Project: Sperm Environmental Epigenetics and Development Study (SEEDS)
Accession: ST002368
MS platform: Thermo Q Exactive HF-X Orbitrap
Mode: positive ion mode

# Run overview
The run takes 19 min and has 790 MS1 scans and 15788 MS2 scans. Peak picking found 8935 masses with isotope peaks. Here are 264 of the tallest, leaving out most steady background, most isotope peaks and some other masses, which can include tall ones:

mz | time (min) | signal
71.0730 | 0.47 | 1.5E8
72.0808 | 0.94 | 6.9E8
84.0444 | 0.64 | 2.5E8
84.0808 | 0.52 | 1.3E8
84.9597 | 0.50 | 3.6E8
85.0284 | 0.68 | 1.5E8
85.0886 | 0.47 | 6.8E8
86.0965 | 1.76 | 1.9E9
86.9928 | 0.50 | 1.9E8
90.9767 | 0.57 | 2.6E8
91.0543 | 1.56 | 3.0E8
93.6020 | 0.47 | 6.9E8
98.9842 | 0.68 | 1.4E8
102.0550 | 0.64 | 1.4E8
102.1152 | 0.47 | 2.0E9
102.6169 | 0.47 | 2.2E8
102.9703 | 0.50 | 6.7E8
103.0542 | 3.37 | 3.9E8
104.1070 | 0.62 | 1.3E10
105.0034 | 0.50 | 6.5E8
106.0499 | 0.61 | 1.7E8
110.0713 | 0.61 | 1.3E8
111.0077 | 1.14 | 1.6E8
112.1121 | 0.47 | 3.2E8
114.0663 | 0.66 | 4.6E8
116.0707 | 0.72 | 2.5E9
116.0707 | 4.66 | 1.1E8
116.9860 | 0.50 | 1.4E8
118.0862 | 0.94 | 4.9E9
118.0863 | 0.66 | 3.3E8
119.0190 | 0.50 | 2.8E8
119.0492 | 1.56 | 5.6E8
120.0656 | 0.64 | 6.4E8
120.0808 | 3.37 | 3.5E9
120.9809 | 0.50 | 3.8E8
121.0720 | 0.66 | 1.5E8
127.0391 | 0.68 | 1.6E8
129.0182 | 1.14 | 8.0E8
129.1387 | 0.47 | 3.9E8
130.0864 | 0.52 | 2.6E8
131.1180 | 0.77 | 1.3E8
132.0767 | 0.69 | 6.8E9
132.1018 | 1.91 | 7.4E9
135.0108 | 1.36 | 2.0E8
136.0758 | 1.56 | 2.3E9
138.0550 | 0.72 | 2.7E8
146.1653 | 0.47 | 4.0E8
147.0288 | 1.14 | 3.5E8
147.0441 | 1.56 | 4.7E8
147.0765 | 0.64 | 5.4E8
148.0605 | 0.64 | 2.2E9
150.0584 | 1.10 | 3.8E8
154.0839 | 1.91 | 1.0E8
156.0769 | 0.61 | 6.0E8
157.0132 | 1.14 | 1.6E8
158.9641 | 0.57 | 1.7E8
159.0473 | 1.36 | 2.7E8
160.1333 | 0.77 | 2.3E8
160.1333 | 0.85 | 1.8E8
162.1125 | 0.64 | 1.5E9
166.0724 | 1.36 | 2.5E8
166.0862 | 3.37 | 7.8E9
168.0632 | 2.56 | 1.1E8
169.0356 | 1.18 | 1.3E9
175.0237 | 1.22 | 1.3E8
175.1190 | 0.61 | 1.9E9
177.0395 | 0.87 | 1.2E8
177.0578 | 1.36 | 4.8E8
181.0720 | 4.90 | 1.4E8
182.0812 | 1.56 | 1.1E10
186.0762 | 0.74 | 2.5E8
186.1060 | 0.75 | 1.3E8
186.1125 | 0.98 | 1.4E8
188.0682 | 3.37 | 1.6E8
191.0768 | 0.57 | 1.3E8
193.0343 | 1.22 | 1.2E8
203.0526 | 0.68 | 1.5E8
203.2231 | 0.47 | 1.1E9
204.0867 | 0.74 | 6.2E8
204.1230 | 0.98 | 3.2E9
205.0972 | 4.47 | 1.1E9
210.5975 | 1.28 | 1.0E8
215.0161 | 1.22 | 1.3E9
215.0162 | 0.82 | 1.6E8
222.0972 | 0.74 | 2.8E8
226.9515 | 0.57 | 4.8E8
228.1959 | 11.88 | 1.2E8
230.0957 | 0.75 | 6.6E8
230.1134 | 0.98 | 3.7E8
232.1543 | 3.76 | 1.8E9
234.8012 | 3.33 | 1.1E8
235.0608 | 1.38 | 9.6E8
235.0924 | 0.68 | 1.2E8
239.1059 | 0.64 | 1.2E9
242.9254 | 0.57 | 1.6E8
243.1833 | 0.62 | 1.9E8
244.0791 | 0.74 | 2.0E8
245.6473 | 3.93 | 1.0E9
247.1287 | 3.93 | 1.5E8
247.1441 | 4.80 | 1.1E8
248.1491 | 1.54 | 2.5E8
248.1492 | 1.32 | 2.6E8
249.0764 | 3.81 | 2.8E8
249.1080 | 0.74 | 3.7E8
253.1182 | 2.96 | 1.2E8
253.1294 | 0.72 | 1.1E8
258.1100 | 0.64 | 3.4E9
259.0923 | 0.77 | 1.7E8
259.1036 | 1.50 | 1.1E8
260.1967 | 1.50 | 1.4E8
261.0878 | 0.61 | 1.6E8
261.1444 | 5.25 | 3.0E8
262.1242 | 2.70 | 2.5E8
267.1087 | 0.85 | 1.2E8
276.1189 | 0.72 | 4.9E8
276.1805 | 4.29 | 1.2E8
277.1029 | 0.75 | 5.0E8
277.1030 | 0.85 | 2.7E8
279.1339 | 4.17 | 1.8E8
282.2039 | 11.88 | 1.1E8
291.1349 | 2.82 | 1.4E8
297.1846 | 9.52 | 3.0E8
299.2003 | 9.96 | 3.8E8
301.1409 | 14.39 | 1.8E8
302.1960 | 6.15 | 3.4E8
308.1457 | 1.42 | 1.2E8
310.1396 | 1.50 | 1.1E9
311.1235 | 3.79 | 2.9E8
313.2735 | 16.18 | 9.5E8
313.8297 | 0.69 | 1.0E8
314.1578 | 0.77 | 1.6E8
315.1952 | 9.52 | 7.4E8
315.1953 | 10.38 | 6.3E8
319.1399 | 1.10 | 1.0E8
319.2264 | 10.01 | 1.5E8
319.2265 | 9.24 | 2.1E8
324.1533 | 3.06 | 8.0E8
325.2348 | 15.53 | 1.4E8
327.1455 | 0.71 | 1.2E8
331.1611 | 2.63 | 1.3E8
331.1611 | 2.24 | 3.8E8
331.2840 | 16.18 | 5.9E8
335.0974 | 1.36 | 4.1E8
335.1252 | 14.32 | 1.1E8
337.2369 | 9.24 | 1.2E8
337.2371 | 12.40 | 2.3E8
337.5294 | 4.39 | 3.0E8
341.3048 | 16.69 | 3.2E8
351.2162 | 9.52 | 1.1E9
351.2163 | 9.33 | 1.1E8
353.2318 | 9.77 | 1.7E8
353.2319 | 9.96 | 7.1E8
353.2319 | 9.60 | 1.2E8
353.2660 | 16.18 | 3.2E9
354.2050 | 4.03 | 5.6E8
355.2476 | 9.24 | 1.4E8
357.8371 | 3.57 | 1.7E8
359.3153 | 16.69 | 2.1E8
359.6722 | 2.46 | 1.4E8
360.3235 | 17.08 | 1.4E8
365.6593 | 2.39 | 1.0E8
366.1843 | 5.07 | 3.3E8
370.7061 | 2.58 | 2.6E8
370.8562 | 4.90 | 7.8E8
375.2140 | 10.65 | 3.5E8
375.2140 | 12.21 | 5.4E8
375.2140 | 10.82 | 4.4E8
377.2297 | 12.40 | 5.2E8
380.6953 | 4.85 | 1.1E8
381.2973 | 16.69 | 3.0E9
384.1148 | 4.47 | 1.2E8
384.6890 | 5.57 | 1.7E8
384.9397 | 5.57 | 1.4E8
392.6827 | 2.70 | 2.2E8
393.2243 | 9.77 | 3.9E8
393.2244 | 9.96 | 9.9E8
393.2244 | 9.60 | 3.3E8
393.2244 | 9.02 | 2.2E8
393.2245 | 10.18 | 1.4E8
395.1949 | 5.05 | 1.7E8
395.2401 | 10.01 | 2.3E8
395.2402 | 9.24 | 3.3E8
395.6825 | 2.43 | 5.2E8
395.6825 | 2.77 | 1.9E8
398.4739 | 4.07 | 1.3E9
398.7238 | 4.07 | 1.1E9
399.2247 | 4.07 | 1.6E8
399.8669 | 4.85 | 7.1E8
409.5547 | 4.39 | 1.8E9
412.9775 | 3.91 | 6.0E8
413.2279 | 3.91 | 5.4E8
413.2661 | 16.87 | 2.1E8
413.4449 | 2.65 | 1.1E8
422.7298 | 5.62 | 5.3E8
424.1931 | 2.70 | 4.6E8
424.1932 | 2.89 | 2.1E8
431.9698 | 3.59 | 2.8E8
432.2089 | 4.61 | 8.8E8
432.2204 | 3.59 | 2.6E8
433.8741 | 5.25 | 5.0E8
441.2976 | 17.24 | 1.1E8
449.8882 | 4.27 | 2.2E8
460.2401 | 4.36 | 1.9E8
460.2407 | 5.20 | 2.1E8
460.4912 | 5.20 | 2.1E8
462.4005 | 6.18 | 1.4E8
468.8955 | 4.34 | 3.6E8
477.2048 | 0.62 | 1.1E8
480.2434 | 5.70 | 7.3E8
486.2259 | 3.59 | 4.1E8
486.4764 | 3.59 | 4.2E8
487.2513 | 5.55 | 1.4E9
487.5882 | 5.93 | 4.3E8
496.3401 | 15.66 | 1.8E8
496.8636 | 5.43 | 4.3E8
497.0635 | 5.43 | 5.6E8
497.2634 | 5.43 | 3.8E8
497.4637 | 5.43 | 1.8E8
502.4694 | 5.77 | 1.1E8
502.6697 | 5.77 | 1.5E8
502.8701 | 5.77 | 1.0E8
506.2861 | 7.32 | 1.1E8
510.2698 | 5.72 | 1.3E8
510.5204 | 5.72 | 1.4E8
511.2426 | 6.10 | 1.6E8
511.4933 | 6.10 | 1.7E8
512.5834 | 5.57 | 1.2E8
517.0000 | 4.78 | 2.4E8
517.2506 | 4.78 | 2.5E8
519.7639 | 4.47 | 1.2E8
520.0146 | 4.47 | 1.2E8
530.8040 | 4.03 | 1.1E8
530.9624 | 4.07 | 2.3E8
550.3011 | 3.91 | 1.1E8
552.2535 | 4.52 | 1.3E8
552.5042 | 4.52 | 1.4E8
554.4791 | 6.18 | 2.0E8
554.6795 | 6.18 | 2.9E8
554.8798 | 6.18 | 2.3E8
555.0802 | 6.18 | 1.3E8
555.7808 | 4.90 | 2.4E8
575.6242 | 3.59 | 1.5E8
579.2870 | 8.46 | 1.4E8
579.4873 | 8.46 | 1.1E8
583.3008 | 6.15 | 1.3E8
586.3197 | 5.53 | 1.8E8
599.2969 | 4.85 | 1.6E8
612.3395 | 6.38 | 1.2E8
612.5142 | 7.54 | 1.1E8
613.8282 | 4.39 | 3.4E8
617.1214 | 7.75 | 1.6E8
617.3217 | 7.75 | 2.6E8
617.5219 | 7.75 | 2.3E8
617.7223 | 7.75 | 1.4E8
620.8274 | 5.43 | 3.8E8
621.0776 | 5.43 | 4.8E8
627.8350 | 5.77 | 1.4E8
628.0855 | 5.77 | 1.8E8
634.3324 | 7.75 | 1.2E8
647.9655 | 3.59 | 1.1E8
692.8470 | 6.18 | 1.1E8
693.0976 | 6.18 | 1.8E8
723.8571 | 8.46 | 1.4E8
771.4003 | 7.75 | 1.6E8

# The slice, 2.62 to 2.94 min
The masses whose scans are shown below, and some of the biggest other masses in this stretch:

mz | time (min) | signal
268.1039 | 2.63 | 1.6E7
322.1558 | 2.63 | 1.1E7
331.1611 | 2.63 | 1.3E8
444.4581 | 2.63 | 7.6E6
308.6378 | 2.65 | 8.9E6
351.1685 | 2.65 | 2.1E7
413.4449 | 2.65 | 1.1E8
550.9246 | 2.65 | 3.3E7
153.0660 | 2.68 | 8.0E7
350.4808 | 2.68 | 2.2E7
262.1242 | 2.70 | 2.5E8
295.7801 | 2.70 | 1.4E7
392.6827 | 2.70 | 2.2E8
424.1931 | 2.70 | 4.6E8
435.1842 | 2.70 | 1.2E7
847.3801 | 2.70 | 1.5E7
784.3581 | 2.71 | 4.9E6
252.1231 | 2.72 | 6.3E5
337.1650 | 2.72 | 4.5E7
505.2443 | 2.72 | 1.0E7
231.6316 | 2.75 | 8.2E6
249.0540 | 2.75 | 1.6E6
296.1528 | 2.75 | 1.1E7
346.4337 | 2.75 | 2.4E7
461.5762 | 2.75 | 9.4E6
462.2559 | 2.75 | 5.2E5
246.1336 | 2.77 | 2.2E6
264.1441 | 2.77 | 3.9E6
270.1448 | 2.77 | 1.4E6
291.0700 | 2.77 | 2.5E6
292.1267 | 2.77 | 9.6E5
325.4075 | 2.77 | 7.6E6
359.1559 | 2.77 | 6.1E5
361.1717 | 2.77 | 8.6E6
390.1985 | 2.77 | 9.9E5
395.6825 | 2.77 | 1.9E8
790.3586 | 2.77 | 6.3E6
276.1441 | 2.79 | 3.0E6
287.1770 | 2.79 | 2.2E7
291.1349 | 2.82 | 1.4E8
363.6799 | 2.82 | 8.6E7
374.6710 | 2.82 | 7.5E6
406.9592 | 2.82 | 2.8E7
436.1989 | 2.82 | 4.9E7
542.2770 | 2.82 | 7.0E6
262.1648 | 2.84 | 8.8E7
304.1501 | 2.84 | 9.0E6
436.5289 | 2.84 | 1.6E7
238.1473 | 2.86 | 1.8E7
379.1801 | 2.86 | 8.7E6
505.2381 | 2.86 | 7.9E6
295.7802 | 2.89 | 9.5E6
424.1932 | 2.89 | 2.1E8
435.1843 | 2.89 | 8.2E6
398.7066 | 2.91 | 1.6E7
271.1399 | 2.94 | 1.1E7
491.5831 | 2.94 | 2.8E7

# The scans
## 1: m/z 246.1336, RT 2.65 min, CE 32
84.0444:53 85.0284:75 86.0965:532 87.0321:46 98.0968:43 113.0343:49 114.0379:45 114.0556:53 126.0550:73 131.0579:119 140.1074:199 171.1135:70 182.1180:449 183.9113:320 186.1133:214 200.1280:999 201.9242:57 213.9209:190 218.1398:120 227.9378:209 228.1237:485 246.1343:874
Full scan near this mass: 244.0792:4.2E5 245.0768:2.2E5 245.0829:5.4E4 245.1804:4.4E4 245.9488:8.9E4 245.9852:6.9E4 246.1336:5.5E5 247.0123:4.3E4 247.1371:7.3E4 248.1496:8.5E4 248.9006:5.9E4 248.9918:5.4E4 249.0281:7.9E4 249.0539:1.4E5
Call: The ion is C11H20NO5+.
Assigned peaks: 246.1343 C11H20NO5+ precursor | 228.1237 C11H18NO4+ (loss of H2O) | 218.1398 C10H20NO4+ (loss of CO) | 200.1280 C10H18NO3+ (loss of CH2O2) | 186.1133 C9H16NO3+ (loss of C2H4O2) | 182.1180 C10H16NO2+ (loss of CH2O2 + H2O) | 140.1074 C8H14NO+ | 126.0550 C6H8NO2+ | 114.0556 C5H8NO2+ | 98.0968 C6H12N+ | 86.0965 C5H12N+ | 85.0284 C4H5O2+ | 84.0444 C4H6NO+

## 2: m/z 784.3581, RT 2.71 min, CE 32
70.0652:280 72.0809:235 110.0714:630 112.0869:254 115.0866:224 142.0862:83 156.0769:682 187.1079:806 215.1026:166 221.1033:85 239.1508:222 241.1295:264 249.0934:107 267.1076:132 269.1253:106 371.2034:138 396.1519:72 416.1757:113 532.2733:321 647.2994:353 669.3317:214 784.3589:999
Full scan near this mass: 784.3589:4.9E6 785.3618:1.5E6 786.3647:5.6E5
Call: C31H50N11O13+; most likely C31H49N11O13 as [M+H]+. No structure assigned.
Assigned peaks: 784.3589 C31H50N11O13+ precursor | 669.3317 C27H45N10O10+ | 647.2994 C25H43N8O12+ | 267.1076 C10H19O8+ | 241.1295 C10H17N4O3+ | 239.1508 C11H19N4O2+ | 221.1033 C10H13N4O2+ | 215.1026 C9H15N2O4+ | 187.1079 C8H15N2O3+ | 156.0769 C6H10N3O2+ | 142.0862 C7H12NO2+ | 115.0866 C5H11N2O+ | 112.0869 C5H10N3+ | 110.0714 C5H8N3+ | 72.0809 C4H10N+ | 70.0652 C4H8N+
Possible structures for C31H49N11O13 [M+H]+ (probability): 0.21 CC(C)C(NC(=O)C(N)CC(=O)O)C(=O)NC(CCCNC(=N)N)C(=O)NC(CCC(=O)O)C(=O)NC(CCC(=O)O)C(=O)NC(Cc1cnc[nH]1)C(=O)O (in silico) | 0.79 not listed

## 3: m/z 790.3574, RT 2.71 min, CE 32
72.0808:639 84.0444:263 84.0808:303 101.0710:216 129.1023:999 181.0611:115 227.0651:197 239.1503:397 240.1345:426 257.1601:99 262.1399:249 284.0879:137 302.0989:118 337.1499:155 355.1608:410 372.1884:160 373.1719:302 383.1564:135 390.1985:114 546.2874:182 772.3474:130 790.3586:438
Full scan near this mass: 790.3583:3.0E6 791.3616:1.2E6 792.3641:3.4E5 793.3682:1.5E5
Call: C31H52N9O15+; most likely C31H51N9O15 as [M+H]+. No structure assigned.
Assigned peaks: 790.3586 C31H52N9O15+ precursor | 772.3474 C31H50N9O14+ (loss of H2O) | 284.0879 C11H14N3O6+ | 262.1399 C10H20N3O5+ | 240.1345 C11H18N3O3+ | 239.1503 C11H19N4O2+ | 227.0651 C7H9N5O4+• | 181.0611 C8H9N2O3+ | 129.1023 C6H13N2O+ | 101.0710 C4H9N2O+ | 84.0808 C5H10N+ | 84.0444 C4H6NO+ | 72.0808 C4H10N+

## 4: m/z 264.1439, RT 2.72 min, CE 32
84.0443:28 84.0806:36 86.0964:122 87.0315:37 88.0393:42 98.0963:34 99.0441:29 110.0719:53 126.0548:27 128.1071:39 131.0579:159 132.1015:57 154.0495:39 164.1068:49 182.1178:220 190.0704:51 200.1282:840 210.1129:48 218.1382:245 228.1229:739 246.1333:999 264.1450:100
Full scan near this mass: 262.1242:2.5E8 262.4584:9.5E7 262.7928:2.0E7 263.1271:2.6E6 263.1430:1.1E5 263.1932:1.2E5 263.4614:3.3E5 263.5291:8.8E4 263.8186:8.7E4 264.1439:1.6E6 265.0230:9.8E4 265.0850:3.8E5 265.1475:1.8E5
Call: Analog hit: a known compound | CC(C)CC(NC(C=O)C(O)C(O)C(O)CO)C(=O)O | [M+H]+ | delta -30.0106 | -CH2O. That gives C11H21NO6 ([M+H]+). The scaffold is a hypothesis.
Assigned peaks: 264.1450 C11H22NO6+ precursor | 246.1333 C11H20NO5+ (loss of H2O) | 228.1229 C11H18NO4+ (loss of 2 H2O) | 218.1382 C10H20NO4+ (loss of CH2O2) | 210.1129 C11H16NO3+ (loss of 3 H2O) | 200.1282 C10H18NO3+ (loss of CH2O2 + H2O) | 190.0704 C7H12NO5+ (loss of C4H10O) | 182.1178 C10H16NO2+ | 164.1068 C10H14NO+ | 132.1015 C6H14NO2+ | 128.1071 C7H14NO+ | 126.0548 C6H8NO2+ | 99.0441 C5H7O2+ | 98.0963 C6H12N+ | 88.0393 C3H6NO2+ | 86.0964 C5H12N+ | 84.0443 C4H6NO+

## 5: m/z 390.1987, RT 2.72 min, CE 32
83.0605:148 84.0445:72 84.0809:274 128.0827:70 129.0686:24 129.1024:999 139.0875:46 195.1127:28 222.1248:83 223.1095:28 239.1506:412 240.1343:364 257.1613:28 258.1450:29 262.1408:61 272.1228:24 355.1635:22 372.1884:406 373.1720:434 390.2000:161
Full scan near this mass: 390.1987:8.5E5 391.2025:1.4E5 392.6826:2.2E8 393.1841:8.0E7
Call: Comes out with scan 3, which has this ion among its fragments, so it may be a piece formed before the scan. Without that clue: C15H28N5O7+; most likely C15H27N5O7 as [M+H]+. No structure assigned. Class: Polypeptides.
Assigned peaks: 390.2000 C15H28N5O7+ precursor | 373.1720 C15H25N4O7+ (loss of NH3) | 372.1884 C15H26N5O6+ (loss of H2O) | 262.1408 C10H20N3O5+ | 240.1343 C11H18N3O3+ | 239.1506 C11H19N4O2+ | 139.0875 C7H11N2O+ | 129.1024 C6H13N2O+ | 128.0827 C5H10N3O+ | 84.0809 C5H10N+ | 84.0445 C4H6NO+ | 83.0605 C4H7N2+
Possible structures for C15H27N5O7 [M+H]+ (probability): 0.48 Gln-Lys-Asp, NCCCCC(NC(=O)C(N)CCC(N)=O)C(=O)NC(CC(=O)O)C(=O)O | 0.52 not listed

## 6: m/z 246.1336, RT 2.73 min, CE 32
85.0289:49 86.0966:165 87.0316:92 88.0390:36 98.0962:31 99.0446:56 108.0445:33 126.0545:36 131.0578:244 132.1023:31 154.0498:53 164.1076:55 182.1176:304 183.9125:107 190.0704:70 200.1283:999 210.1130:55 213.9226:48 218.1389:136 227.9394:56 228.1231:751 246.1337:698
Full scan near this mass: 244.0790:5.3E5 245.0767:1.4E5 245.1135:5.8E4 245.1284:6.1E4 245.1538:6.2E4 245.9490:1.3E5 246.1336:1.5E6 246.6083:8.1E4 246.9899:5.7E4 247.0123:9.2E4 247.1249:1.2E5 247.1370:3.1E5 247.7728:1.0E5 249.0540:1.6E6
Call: Comes out with scan 4, and the two masses fit one molecule, C11H21NO6, as [M+H]+ there and [M+H-H2O]+ here. That would make the ion C11H20NO5+.
Assigned peaks: 246.1337 C11H20NO5+ precursor | 228.1231 C11H18NO4+ (loss of H2O) | 218.1389 C10H20NO4+ (loss of CO) | 210.1130 C11H16NO3+ (loss of 2 H2O) | 200.1283 C10H18NO3+ (loss of CH2O2) | 190.0704 C7H12NO5+ (loss of C4H8) | 182.1176 C10H16NO2+ (loss of CH2O2 + H2O) | 164.1076 C10H14NO+ | 99.0446 C5H7O2+ | 86.0966 C5H12N+ | 85.0289 C4H5O2+

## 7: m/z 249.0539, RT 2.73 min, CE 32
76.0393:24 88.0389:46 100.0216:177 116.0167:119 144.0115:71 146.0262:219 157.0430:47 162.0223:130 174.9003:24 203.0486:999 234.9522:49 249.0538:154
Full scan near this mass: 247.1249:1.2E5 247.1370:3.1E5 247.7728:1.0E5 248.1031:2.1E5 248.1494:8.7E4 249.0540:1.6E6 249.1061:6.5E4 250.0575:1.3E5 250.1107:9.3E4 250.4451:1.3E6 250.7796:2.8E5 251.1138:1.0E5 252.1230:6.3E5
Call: C8H13N2O5S+; most likely C8H12N2O5S as [M+H]+. No structure assigned. Class: Carboxylic acids and derivatives.
Assigned peaks: 249.0538 C8H13N2O5S+ precursor | 203.0486 C7H11N2O3S+ (loss of CH2O2) | 162.0223 C5H8NO3S+ (loss of C3H5NO2) | 157.0430 C6H9N2OS+ (loss of C2H4O4) | 146.0262 C5H8NO2S+ | 144.0115 C5H6NO2S+ | 116.0167 C4H6NOS+ | 100.0216 C4H6NS+ | 88.0389 C3H6NO2+
Possible structures for C8H12N2O5S [M+H]+ (probability): 0.17 CC1(C(=O)O)NC(C(=O)NCC(=O)O)CS1 (in silico) | 0.03 O=C(O)CNC(=O)C1CSCC(C(=O)O)N1 (in silico) | 0.80 not listed

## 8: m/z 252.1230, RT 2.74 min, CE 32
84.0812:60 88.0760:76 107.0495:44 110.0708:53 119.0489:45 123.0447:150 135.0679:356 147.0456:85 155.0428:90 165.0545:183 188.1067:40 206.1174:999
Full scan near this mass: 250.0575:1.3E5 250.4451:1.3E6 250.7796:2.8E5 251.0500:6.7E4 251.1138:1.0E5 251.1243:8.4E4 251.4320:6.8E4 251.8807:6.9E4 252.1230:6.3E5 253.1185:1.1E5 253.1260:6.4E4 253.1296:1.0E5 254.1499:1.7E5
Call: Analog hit: a known compound | CC(CO)NC(Cc1ccc(O)cc1)C(=O)O | [M+H]+ | delta +12.0000 | +C. Ion C13H18NO4+, neutral C13H17NO4. The scaffold is a hypothesis.
Assigned peaks: 206.1174 C12H16NO2+ (loss of CH2O2) | 188.1067 C12H14NO+ (loss of CH2O2 + H2O) | 165.0545 C9H9O3+ (loss of C4H9NO) | 135.0679 C8H9NO+• | 123.0447 C7H7O2+ | 119.0489 C8H7O+ | 88.0760 C4H10NO+

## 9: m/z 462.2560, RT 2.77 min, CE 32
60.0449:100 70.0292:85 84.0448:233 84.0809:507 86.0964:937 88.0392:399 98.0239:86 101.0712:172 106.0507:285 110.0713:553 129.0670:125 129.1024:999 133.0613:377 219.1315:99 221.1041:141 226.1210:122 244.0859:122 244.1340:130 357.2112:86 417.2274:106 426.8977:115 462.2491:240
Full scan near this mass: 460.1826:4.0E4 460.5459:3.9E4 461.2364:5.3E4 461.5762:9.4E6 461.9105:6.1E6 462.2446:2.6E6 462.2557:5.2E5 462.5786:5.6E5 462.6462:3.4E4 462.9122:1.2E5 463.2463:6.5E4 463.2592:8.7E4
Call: C19H36N5O8+; most likely C19H35N5O8 as [M+H]+. No structure assigned. Class: Polypeptides.
Assigned peaks: 244.1340 C15H18NO2+ | 221.1041 C10H13N4O2+ | 133.0613 C4H9N2O3+ | 129.1024 C6H13N2O+ | 110.0713 C5H8N3+ | 106.0507 C3H8NO3+ | 101.0712 C4H9N2O+ | 98.0239 C4H4NO2+ | 88.0392 C3H6NO2+ | 86.0964 C5H12N+ | 84.0809 C5H10N+ | 84.0448 C4H6NO+ | 70.0292 C3H4NO+ | 60.0449 C2H6NO+

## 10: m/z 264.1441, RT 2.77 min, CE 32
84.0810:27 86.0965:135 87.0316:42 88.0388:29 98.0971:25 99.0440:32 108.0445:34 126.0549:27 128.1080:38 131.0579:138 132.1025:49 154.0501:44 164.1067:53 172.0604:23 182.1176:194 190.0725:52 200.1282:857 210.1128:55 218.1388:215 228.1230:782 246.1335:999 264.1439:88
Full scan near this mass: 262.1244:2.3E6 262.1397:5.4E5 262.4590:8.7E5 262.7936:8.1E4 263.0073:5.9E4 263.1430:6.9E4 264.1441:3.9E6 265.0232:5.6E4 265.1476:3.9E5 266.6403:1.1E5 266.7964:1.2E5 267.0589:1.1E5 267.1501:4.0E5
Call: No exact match. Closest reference: a known compound, CC(C)CC(NC(C=O)C(O)C(O)C(O)CO)C(=O)O ([M+H]+ 294.1547), shifted by -30.0106 (-CH2O). Likely C11H21NO6, observed as [M+H]+. The formula is firmer than the structure.
Assigned peaks: 264.1439 C11H22NO6+ precursor | 246.1335 C11H20NO5+ (loss of H2O) | 228.1230 C11H18NO4+ (loss of 2 H2O) | 218.1388 C10H20NO4+ (loss of CH2O2) | 210.1128 C11H16NO3+ (loss of 3 H2O) | 200.1282 C10H18NO3+ (loss of CH2O2 + H2O) | 182.1176 C10H16NO2+ | 164.1067 C10H14NO+ | 132.1025 C6H14NO2+ | 128.1080 C7H14NO+ | 126.0549 C6H8NO2+ | 99.0440 C5H7O2+ | 98.0971 C6H12N+ | 88.0388 C3H6NO2+ | 86.0965 C5H12N+

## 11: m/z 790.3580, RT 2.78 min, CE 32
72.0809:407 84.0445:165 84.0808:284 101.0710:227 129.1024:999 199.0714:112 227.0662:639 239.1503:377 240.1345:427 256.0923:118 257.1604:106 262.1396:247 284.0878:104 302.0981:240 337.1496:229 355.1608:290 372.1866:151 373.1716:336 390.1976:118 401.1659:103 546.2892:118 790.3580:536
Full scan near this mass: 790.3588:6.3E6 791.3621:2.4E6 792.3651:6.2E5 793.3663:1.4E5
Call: C31H52N9O15+; most likely C31H51N9O15 as [M+H]+. No structure assigned.
Assigned peaks: 790.3580 C31H52N9O15+ precursor | 372.1866 C14H30NO10+ | 337.1496 C14H25O9+ | 302.0981 C11H16N3O7+ | 284.0878 C11H14N3O6+ | 262.1396 C10H20N3O5+ | 257.1604 C11H21N4O3+ | 256.0923 C10H14N3O5+ | 240.1345 C11H18N3O3+ | 239.1503 C11H19N4O2+ | 227.0662 C9H11N2O5+ | 199.0714 C8H11N2O4+ | 129.1024 C6H13N2O+ | 101.0710 C4H9N2O+ | 84.0808 C5H10N+ | 84.0445 C4H6NO+ | 72.0809 C4H10N+

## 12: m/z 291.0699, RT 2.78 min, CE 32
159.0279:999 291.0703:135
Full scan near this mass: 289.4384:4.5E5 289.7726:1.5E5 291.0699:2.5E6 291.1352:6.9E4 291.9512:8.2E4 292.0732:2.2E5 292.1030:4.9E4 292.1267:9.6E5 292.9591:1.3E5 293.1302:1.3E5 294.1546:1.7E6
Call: The ion is C10H12N4NaO5+. Another ion of the same compound would help confirm this.
Assigned peaks: 291.0703 C10H12N4NaO5+ precursor | 159.0279 C5H4N4NaO+

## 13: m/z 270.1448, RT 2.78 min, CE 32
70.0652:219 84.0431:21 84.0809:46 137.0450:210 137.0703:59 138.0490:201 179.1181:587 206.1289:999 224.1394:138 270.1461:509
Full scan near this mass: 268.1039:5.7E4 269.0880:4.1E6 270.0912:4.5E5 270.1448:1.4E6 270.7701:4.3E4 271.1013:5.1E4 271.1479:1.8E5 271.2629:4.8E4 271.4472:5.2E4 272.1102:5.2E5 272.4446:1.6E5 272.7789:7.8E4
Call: Best ion formula, uncertain: C12H20N3O4+.
Assigned peaks: 270.1461 C12H20N3O4+ precursor | 224.1394 C11H18N3O2+ (loss of CH2O2) | 206.1289 C11H16N3O+ (loss of CH2O2 + H2O) | 179.1181 C10H15N2O+ (loss of C2H5NO3) | 137.0703 C7H9N2O+ | 84.0809 C5H10N+ | 70.0652 C4H8N+

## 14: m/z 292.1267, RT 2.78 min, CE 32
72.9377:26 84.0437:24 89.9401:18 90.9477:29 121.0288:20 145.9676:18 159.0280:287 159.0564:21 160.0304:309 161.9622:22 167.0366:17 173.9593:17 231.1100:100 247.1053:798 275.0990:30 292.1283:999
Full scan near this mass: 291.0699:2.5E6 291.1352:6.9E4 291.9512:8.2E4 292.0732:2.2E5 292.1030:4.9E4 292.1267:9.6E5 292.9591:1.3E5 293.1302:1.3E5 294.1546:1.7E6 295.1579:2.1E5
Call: The ion is C12H19N3NaO4+. Another ion of the same compound would help confirm this.
Assigned peaks: 292.1283 C12H19N3NaO4+ precursor | 247.1053 C11H16N2NaO3+ (loss of CH3NO) | 231.1100 C11H16N2NaO2+ (loss of CH3NO2) | 159.0280 C4H5N3O4+•

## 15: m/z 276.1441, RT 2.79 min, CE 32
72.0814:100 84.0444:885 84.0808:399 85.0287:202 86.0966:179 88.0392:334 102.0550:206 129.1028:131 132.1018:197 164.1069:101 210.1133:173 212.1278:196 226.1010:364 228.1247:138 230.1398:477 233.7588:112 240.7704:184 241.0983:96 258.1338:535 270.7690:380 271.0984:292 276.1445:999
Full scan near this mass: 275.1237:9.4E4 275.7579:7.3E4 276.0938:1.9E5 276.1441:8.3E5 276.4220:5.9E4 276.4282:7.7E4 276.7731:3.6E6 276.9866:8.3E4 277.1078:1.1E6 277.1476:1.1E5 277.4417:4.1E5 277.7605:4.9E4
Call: The ion is C12H22NO6+. Class: Carboxylic acids and derivatives.
Assigned peaks: 276.1445 C12H22NO6+ precursor | 258.1338 C12H20NO5+ (loss of H2O) | 230.1398 C11H20NO4+ (loss of CH2O2) | 212.1278 C11H18NO3+ (loss of CH2O2 + H2O) | 210.1133 C11H16NO3+ | 164.1069 C10H14NO+ | 132.1018 C6H14NO2+ | 102.0550 C4H8NO2+ | 88.0392 C3H6NO2+ | 86.0966 C5H12N+ | 85.0287 C4H5O2+ | 84.0808 C5H10N+ | 84.0444 C4H6NO+ | 72.0814 C4H10N+

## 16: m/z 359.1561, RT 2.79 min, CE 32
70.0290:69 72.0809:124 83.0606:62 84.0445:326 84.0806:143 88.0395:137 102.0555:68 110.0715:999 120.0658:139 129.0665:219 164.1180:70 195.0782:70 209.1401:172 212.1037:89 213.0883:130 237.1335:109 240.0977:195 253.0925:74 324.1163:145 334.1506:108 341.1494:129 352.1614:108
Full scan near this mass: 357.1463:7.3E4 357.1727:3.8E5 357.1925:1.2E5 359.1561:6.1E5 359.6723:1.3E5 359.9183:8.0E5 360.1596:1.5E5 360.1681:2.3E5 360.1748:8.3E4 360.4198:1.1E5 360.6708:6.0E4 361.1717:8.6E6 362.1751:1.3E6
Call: C14H23N4O7+; most likely C14H22N4O7 as [M+H]+. No structure assigned.
Assigned peaks: 253.0925 C10H13N4O4+ | 240.0977 C10H14N3O4+ | 237.1335 C10H21O6+ | 212.1037 C9H14N3O3+ | 209.1401 C10H17N4O+ | 164.1180 C9H14N3+ | 129.0665 C5H9N2O2+ | 120.0658 C4H10NO3+ | 110.0715 C5H8N3+ | 102.0555 C4H8NO2+ | 88.0395 C3H6NO2+ | 84.0806 C5H10N+ | 84.0445 C4H6NO+ | 83.0606 C4H7N2+ | 72.0809 C4H10N+ | 70.0290 C3H4NO+

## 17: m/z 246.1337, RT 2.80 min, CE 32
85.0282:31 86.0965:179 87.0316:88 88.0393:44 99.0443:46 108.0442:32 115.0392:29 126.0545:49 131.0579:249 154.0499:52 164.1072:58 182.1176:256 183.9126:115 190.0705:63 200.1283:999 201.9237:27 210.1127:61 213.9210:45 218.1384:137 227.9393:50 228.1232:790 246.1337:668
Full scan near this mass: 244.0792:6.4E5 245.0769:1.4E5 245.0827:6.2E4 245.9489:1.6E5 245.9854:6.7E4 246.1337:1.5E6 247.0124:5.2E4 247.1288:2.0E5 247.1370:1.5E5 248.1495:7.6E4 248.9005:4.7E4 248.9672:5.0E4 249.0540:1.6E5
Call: Comes out with scan 4, and together they fit one molecule, C11H21NO6, as [M+H]+ there and [M+H-H2O]+ here. The ion is then C11H20NO5+.
Assigned peaks: 246.1337 C11H20NO5+ precursor | 228.1232 C11H18NO4+ (loss of H2O) | 218.1384 C10H20NO4+ (loss of CO) | 210.1127 C11H16NO3+ (loss of 2 H2O) | 200.1283 C10H18NO3+ (loss of CH2O2) | 190.0705 C7H12NO5+ (loss of C4H8) | 182.1176 C10H16NO2+ (loss of CH2O2 + H2O) | 164.1072 C10H14NO+ | 126.0545 C6H8NO2+ | 99.0443 C5H7O2+ | 88.0393 C3H6NO2+ | 86.0965 C5H12N+

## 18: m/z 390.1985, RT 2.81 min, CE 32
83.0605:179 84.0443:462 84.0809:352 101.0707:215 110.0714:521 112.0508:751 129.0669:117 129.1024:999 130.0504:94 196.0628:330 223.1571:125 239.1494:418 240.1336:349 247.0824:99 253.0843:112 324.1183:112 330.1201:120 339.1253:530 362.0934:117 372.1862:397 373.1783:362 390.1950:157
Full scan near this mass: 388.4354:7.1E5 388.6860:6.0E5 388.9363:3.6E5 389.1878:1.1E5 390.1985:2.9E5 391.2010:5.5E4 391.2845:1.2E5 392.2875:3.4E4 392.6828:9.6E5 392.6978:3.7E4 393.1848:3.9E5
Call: Appears at about the same time as scan 3, which has this ion among its fragments, so it may be a piece broken off in the ion source. Going by this scan only: Best ion formula, uncertain: C15H28N5O7+.
Assigned peaks: 390.1950 C15H28N5O7+ precursor | 247.0824 C10H15O7+ | 240.1336 C11H18N3O3+ | 239.1494 C10H23O6+ | 223.1571 C13H21NO2+• | 196.0628 C10H6N5+ | 130.0504 C5H8NO3+ | 129.1024 C6H13N2O+ | 129.0669 C5H9N2O2+ | 112.0508 C4H6N3O+ | 110.0714 C5H8N3+ | 101.0707 C4H9N2O+ | 84.0809 C5H10N+ | 84.0443 C4H6NO+ | 83.0605 C4H7N2+
Possible structures for C15H27N5O7 [M+H]+ (probability): 0.08 Lys-Gln-Asp, NCCCCC(N)C(=O)NC(CCC(N)=O)C(=O)NC(CC(=O)O)C(=O)O | 0.07 Gln-Lys-Asp, NCCCCC(NC(=O)C(N)CCC(N)=O)C(=O)NC(CC(=O)O)C(=O)O | 0.06 Glu-Lys-Asn, NCCCCC(NC(=O)C(N)CCC(=O)O)C(=O)NC(CC(N)=O)C(=O)O | 0.79 not listed

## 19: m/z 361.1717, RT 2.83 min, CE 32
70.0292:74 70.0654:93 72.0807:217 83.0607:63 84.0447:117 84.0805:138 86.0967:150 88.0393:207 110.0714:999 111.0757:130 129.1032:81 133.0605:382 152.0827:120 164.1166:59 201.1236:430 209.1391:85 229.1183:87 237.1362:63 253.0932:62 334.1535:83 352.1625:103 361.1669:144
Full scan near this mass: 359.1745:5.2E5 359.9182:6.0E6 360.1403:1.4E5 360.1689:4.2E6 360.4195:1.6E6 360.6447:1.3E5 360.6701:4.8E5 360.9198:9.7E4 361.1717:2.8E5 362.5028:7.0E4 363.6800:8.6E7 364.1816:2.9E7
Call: [M+H]+ of C14H24N4O7; a weak lead is Asn-Leu-Asp, CC(C)CC(NC(=O)C(N)CC(N)=O)C(=O)NC(CC(=O)O)C(=O)O or something close to it. Class: Polypeptides. The spectrum may be mixed.
Assigned peaks: 229.1183 C10H17N2O4+ | 201.1236 C9H17N2O3+ | 152.0827 C7H10N3O+ | 133.0605 C4H9N2O3+ | 129.1032 C6H13N2O+ | 110.0714 C5H8N3+ | 88.0393 C3H6NO2+ | 86.0967 C5H12N+ | 84.0805 C5H10N+ | 84.0447 C4H6NO+ | 83.0607 C4H7N2+ | 72.0807 C4H10N+ | 70.0654 C4H8N+ | 70.0292 C3H4NO+

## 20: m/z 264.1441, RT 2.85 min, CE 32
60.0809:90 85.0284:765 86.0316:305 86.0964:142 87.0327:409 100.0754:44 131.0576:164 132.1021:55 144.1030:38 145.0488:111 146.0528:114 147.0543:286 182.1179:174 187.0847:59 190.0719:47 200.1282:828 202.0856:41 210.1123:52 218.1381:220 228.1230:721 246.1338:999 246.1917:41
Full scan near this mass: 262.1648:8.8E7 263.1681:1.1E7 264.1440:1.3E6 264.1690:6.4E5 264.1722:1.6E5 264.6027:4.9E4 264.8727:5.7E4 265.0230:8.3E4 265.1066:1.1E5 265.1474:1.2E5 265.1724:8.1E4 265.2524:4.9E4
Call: Fragments are those of a acylcarnitine. Mass fits CAR 4:0;O2, C11H21NO6, as [M+H]+. The places of the oxygens and of any double bond are not determined.
Assigned peaks: 246.1338 C11H20NO5+ (loss of H2O) | 228.1230 C11H18NO4+ (loss of 2 H2O) | 218.1381 C10H20NO4+ (loss of CH2O2) | 210.1123 C11H16NO3+ (loss of 3 H2O) | 200.1282 C10H18NO3+ (loss of CH2O2 + H2O) | 190.0719 C7H12NO5+ (loss of C4H10O) | 182.1179 C10H16NO2+ | 145.0488 C6H9O4+ | 132.1021 C6H14NO2+ | 100.0754 C5H10NO+ | 86.0964 C5H12N+ | 85.0284 C4H5O2+ | 60.0809 C3H10N+

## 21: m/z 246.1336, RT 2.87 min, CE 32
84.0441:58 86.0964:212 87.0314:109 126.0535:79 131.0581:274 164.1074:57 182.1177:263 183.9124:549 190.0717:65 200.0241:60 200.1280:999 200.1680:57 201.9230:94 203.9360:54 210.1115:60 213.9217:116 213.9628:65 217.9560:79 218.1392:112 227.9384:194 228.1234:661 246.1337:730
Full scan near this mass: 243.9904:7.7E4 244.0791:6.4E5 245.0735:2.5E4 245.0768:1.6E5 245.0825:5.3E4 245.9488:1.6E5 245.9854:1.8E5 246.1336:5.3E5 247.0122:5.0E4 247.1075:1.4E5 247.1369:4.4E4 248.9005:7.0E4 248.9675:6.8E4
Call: Appears at about the same time as scan 20, and the two masses fit one molecule, C11H21NO6, as [M+H]+ there and [M+H-H2O]+ here. That would make the ion C11H20NO5+.
Assigned peaks: 246.1337 C11H20NO5+ precursor | 228.1234 C11H18NO4+ (loss of H2O) | 218.1392 C10H20NO4+ (loss of CO) | 200.1280 C10H18NO3+ (loss of CH2O2) | 190.0717 C7H12NO5+ (loss of C4H8) | 182.1177 C10H16NO2+ (loss of CH2O2 + H2O) | 164.1074 C10H14NO+ | 86.0964 C5H12N+ | 84.0441 C4H6NO+

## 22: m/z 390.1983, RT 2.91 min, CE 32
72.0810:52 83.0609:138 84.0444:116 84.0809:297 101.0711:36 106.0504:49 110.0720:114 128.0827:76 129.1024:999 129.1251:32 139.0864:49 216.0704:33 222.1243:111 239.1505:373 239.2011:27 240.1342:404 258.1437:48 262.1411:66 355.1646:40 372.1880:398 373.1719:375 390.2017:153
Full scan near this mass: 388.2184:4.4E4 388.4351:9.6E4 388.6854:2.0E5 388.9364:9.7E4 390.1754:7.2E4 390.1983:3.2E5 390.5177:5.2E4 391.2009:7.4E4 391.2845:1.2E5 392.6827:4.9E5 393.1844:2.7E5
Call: This mass peaks at the same time as that of scan 3, which has this ion among its fragments, so it may be a piece formed before the scan. Going by this scan only: C15H28N5O7+; most likely C15H27N5O7 as [M+H]+. No structure assigned. Class: Polypeptides.
Assigned peaks: 390.2017 C15H28N5O7+ precursor | 373.1719 C15H25N4O7+ (loss of NH3) | 372.1880 C15H26N5O6+ (loss of H2O) | 240.1342 C11H18N3O3+ | 239.1505 C11H19N4O2+ | 222.1243 C11H16N3O2+ | 139.0864 C7H11N2O+ | 129.1024 C6H13N2O+ | 128.0827 C5H10N3O+ | 110.0720 C5H8N3+ | 106.0504 C3H8NO3+ | 84.0809 C5H10N+ | 84.0444 C4H6NO+ | 83.0609 C4H7N2+ | 72.0810 C4H10N+
Possible structures for C15H27N5O7 [M+H]+ (probability): 0.48 Gln-Lys-Asp, NCCCCC(NC(=O)C(N)CCC(N)=O)C(=O)NC(CC(=O)O)C(=O)O | 0.52 not listed

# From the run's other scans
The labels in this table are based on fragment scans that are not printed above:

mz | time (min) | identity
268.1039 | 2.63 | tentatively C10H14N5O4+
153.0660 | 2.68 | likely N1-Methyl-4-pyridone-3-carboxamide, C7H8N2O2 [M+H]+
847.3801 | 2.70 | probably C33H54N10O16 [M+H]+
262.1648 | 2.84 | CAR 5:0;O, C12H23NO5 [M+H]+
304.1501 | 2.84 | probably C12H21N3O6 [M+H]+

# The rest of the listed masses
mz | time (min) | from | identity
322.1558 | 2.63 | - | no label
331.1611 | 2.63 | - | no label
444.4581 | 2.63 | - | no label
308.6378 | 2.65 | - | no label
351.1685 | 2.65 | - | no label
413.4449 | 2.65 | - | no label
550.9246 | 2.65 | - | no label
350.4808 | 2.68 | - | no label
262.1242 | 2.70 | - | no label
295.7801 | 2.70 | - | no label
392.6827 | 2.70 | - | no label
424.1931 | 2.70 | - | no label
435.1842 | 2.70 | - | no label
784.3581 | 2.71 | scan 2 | probably C31H49N11O13 [M+H]+
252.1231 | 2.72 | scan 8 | probably C13H17NO4 [M+H]+
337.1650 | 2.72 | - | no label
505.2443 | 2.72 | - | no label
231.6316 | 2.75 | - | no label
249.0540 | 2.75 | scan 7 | probably C8H12N2O5S [M+H]+
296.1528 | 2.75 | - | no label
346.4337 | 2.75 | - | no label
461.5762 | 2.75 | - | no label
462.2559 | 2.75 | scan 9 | probably C19H35N5O8 [M+H]+
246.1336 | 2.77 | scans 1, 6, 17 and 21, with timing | probably [M+H-H2O]+ of the molecule that gives 264.1441 (CAR 4:0;O2)
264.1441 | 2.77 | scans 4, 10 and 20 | CAR 4:0;O2, C11H21NO6 [M+H]+
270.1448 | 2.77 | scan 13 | tentatively C12H20N3O4+
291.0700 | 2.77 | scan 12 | probably C10H12N4NaO5+
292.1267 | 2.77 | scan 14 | probably C12H19N3NaO4+
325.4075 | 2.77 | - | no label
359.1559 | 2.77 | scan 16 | probably C14H22N4O7 [M+H]+
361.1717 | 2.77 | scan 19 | tentatively Asn-Leu-Asp or an isomer, C14H24N4O7 [M+H]+ (the spectrum may be mixed)
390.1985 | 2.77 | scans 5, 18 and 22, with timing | C15H28N5O7+, probably an in-source fragment of the molecule that gives 790.3586 (C31H51N9O15)
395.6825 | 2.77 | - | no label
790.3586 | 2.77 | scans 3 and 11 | probably C31H51N9O15 [M+H]+
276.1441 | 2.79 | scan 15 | C12H22NO6+
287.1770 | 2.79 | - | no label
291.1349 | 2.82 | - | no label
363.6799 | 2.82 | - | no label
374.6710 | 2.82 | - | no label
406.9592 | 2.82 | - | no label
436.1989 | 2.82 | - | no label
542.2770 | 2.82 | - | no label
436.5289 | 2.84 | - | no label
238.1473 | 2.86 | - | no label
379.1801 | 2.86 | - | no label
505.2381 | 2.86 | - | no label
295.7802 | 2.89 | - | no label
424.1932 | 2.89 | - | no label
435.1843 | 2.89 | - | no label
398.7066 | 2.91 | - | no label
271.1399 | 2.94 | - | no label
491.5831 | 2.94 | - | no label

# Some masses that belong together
- At 2.77 min, 2 masses probably come from one molecule, CAR 4:0;O2 (C11H21NO6): 264.1441 [M+H]+ and 246.1336 [M+H-H2O]+.
- At 2.77 min, 2 masses probably come from one molecule, C31H51N9O15: 790.3586 [M+H]+ and 390.1985 fragment.